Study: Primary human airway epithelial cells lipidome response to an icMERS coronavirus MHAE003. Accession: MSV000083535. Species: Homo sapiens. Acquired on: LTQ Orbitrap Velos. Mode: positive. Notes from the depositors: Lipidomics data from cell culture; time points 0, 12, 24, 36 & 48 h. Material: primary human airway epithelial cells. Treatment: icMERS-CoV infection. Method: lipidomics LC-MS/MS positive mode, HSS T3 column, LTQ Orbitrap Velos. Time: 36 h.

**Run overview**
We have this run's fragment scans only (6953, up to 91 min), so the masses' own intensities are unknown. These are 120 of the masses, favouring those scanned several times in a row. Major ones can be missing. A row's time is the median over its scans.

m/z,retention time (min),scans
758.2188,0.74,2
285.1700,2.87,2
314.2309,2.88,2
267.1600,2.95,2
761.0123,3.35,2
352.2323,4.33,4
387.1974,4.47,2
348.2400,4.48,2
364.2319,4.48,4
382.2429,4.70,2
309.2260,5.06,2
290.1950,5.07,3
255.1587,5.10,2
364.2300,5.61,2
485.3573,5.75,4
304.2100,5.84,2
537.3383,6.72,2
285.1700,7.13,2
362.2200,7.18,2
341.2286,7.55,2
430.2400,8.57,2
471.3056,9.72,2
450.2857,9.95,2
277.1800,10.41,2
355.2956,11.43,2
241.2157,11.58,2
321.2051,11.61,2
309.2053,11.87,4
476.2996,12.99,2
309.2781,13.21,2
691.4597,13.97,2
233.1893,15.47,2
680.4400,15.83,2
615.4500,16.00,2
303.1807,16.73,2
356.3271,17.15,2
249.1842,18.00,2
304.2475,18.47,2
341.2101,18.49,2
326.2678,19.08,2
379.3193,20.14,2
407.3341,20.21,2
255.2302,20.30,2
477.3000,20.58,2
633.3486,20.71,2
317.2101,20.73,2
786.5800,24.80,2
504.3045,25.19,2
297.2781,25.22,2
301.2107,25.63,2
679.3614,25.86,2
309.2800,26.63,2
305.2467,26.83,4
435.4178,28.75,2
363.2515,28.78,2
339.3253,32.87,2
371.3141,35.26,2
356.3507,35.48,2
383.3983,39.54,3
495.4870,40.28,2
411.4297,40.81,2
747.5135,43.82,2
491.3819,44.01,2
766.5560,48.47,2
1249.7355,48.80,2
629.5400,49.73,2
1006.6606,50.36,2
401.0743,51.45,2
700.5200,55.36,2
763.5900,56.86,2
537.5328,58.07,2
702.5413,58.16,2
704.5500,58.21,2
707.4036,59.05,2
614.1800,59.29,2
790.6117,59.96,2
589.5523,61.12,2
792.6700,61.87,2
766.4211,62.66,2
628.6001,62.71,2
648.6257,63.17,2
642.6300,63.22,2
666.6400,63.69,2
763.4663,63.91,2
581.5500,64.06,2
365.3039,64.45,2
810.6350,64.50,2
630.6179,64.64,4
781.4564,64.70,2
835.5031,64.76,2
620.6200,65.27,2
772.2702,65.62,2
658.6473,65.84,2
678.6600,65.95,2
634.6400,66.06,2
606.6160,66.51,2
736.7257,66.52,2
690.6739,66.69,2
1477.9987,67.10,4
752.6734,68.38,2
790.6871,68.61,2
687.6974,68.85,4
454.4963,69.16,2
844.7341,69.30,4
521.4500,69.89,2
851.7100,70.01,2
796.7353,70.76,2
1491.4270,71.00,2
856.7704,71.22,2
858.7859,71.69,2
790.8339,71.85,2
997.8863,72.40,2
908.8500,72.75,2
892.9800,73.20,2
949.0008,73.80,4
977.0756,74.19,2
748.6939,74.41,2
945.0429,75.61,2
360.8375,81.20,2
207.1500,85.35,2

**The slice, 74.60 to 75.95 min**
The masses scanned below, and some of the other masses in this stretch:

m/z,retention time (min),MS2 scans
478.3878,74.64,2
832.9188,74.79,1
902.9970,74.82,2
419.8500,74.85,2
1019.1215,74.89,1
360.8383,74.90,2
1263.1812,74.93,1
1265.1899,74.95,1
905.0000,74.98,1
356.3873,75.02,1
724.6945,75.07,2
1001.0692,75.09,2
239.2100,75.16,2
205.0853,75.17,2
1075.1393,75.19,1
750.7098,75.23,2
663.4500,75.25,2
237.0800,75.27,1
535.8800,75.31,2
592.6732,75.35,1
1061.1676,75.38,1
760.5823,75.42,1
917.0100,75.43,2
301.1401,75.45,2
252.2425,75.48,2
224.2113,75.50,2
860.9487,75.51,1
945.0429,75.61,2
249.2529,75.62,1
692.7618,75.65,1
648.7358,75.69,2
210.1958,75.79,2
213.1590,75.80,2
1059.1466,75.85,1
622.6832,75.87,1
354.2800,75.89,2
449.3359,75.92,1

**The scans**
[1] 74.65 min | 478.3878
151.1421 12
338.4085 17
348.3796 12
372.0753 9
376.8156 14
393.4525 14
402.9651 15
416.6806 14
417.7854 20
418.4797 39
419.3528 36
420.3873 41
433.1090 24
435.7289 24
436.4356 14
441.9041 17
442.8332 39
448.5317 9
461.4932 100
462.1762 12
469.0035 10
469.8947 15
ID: Ion formula probably C29H52NO4+.

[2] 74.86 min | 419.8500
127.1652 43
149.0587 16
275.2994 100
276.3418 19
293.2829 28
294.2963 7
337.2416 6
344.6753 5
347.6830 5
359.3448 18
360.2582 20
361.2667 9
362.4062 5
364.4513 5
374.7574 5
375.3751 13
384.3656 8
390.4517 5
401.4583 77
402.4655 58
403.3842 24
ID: Reads as inorganic or metal-containing ion. A better scan would help confirm this. (p = 0.78)

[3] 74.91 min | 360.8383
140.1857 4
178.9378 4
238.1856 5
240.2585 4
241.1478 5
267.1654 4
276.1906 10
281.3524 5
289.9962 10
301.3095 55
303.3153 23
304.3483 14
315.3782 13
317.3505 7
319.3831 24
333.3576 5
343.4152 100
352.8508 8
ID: Reads as inorganic or metal-containing ion. A better scan would help confirm this. (p = 0.78)

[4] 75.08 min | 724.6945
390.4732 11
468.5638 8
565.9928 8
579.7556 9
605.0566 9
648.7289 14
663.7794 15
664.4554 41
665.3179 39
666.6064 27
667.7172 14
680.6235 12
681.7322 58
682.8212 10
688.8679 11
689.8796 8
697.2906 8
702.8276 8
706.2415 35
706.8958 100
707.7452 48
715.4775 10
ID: Ion formula probably C49H90NO2+. Some main peaks are unassigned, so the spectrum may be mixed.

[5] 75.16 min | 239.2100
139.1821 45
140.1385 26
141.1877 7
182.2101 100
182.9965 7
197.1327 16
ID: Composition C14H27N2O+; not identified further. A better scan would help confirm this. Some main peaks are unassigned, so the spectrum may be mixed.

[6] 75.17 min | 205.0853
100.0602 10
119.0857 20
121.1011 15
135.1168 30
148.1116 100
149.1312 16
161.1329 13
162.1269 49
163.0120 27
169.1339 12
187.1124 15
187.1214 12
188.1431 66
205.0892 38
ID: Ion formula probably C12H13O3+. A better scan would help confirm this.

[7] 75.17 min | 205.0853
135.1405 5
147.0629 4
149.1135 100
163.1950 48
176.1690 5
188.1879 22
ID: Ion formula probably C12H13O3+. A better scan would help confirm this. Some main peaks are unassigned, so the spectrum may be mixed.

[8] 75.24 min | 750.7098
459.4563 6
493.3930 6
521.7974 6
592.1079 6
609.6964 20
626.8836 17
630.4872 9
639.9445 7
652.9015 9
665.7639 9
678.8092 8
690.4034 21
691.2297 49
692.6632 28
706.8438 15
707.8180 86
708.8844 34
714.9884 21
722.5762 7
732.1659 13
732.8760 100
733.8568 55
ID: Ion formula probably C51H92NO2+. A better scan would help confirm this.

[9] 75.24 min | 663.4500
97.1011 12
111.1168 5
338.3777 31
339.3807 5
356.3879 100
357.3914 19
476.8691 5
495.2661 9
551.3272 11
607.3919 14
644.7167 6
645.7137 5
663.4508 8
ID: Ion formula probably C42H64O4P+. The call may need more than this one scan.

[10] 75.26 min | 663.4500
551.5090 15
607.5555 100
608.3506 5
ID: Composition C42H64O4P+; not identified further. A better scan would help confirm this.

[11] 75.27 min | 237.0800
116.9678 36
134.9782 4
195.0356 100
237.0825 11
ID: Reads as inorganic or metal-containing ion. (p = 0.93)

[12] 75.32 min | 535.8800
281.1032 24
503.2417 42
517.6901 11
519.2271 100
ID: Reads as siloxane background ion. A better scan would help confirm this. (p = 0.93)

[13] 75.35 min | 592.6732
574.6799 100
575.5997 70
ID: Ion formula probably C41H86N+. A better scan would help confirm this.

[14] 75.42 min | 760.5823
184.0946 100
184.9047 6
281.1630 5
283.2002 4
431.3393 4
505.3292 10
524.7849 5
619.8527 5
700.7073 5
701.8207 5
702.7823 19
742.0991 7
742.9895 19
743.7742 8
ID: Ion formula probably C42H83NO8P+. A better scan would help confirm this.

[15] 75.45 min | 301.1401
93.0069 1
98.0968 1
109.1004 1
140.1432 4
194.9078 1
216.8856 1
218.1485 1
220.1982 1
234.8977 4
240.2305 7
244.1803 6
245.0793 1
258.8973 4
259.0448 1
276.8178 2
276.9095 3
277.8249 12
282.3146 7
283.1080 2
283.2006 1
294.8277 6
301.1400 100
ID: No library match. No formula scored well. Losses from the precursor: C4H8 to 245.0793. Small ions: 140.1432 C9H18N+, 109.1004 C8H13+, 98.0968 C6H12N+.

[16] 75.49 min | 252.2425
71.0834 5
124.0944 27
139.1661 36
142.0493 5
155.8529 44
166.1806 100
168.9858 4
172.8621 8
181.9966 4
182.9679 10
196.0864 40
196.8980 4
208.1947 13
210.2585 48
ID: Composition C15H30N3+; not identified further. A better scan would help confirm this. Some main peaks are unassigned, so the spectrum may be mixed.

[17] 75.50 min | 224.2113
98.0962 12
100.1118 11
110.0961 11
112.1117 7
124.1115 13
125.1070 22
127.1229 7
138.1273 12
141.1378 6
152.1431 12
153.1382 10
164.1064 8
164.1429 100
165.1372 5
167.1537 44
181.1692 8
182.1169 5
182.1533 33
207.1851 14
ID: C13H26N3+; most likely C13H25N3 as [M+H]+. No structure assigned. (p = 0.87).
Chance of each structure for C13H25N3 [M+H]+: 0.11 CC(C)C1N2CC3(C)CN1CC(C)(C2)C3N; 0.89 something else
Peak assignments: 207.1851 C13H23N2+ (loss of NH3); 181.1692 C11H21N2+ (loss of C2H5N); 167.1537 C10H19N2+ (loss of C3H7N); 164.1429 C11H18N+ (loss of C2H8N2); 153.1382 C9H17N2+ (loss of C4H9N); 152.1431 C10H18N+ (loss of C3H8N2); 141.1378 C8H17N2+ (loss of C5H9N); 138.1273 C9H16N+ (loss of C4H10N2); 127.1229 C7H15N2+ (loss of C6H11N); 125.1070 C7H13N2+ (loss of C6H13N); 124.1115 C8H14N+ (loss of C5H12N2); 112.1117 C7H14N+ (loss of C6H12N2); 110.0961 C7H12N+ (loss of C6H14N2); 100.1118 C6H14N+ (loss of C7H12N2); 98.0962 C6H12N+ (loss of C7H14N2)

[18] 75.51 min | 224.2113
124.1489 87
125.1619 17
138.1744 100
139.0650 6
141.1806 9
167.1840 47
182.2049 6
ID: Composition C13H26N3+; not identified further. A better scan would help confirm this. Some main peaks are unassigned, so the spectrum may be mixed.

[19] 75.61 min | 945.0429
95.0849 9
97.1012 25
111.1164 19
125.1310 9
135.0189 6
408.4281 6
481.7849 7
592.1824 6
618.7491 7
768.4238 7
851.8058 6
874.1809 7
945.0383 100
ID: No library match. No formula scored well. Small ions: 111.1164 C8H15+, 97.1012 C7H13+, 95.0849 C7H11+.

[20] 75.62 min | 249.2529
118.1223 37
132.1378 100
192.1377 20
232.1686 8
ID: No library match. No formula scored well. Small ions: 132.1378 C7H18NO+, 118.1223 C6H16NO+.

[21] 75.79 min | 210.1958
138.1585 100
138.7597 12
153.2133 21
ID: Composition C12H24N3+; not identified further. A better scan would help confirm this. Some main peaks are unassigned, so the spectrum may be mixed.

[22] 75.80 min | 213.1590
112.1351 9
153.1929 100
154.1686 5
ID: C11H21N2O2+; most likely C11H20N2O2 as [M+H]+. No structure assigned. Some main peaks are unassigned, so the spectrum may be mixed.

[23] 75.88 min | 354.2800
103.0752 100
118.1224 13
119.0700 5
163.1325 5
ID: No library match. No formula scored well. Small ions: 163.1325 C8H19O3+, 118.1224 C6H16NO+, 103.0752 C5H11O2+.

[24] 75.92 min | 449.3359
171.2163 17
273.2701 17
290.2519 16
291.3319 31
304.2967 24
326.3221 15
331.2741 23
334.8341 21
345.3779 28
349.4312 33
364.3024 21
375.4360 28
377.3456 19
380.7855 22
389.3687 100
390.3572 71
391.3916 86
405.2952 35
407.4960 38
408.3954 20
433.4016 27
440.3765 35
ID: Ion formula probably C26H45N2O4+. A better scan would help confirm this. Some main peaks are unassigned, so the spectrum may be mixed.

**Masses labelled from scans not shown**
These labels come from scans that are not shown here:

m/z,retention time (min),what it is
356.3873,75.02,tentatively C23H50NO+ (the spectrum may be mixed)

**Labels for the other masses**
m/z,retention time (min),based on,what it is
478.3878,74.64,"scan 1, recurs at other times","tentatively C29H52NO4+ (perhaps background, or a peak's tail)"
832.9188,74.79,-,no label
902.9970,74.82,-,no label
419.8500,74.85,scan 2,probably an inorganic or metal-containing ion
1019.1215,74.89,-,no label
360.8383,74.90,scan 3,probably an inorganic or metal-containing ion
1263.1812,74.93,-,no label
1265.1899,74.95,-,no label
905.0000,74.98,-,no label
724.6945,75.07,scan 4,tentatively C49H90NO2+ (the spectrum may be mixed)
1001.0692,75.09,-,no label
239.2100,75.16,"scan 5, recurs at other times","probably C14H27N2O+ (the spectrum may be mixed) (perhaps background, or a peak's tail)"
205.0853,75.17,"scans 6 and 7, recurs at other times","tentatively C12H13O3+ (perhaps background, or a peak's tail)"
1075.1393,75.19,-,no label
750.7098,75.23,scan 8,tentatively C51H92NO2+
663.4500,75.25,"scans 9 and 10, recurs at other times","tentatively C42H64O4P+ (perhaps background, or a peak's tail)"
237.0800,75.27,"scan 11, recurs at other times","probably an inorganic or metal-containing ion (perhaps background, or a peak's tail)"
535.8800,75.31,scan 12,probably a siloxane background ion
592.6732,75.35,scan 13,tentatively C41H86N+
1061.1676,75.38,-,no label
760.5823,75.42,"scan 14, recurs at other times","tentatively C42H83NO8P+ (perhaps background, or a peak's tail)"
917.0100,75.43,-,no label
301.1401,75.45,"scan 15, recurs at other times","no label (perhaps background, or a peak's tail)"
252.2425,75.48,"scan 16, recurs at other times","probably C15H30N3+ (the spectrum may be mixed) (perhaps background, or a peak's tail)"
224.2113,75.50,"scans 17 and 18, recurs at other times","probably C13H25N3 [M+H]+ (perhaps background, or a peak's tail)"
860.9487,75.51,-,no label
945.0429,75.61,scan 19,no label
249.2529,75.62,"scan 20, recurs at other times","no label (perhaps background, or a peak's tail)"
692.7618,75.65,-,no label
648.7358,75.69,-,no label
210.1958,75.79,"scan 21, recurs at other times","probably C12H24N3+ (the spectrum may be mixed) (perhaps background, or a peak's tail)"
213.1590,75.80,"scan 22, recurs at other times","probably C11H20N2O2 [M+H]+ (the spectrum may be mixed) (perhaps background, or a peak's tail)"
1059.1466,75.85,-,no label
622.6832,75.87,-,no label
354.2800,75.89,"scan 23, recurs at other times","no label (perhaps background, or a peak's tail)"
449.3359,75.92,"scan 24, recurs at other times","tentatively C26H45N2O4+ (the spectrum may be mixed) (perhaps background, or a peak's tail)"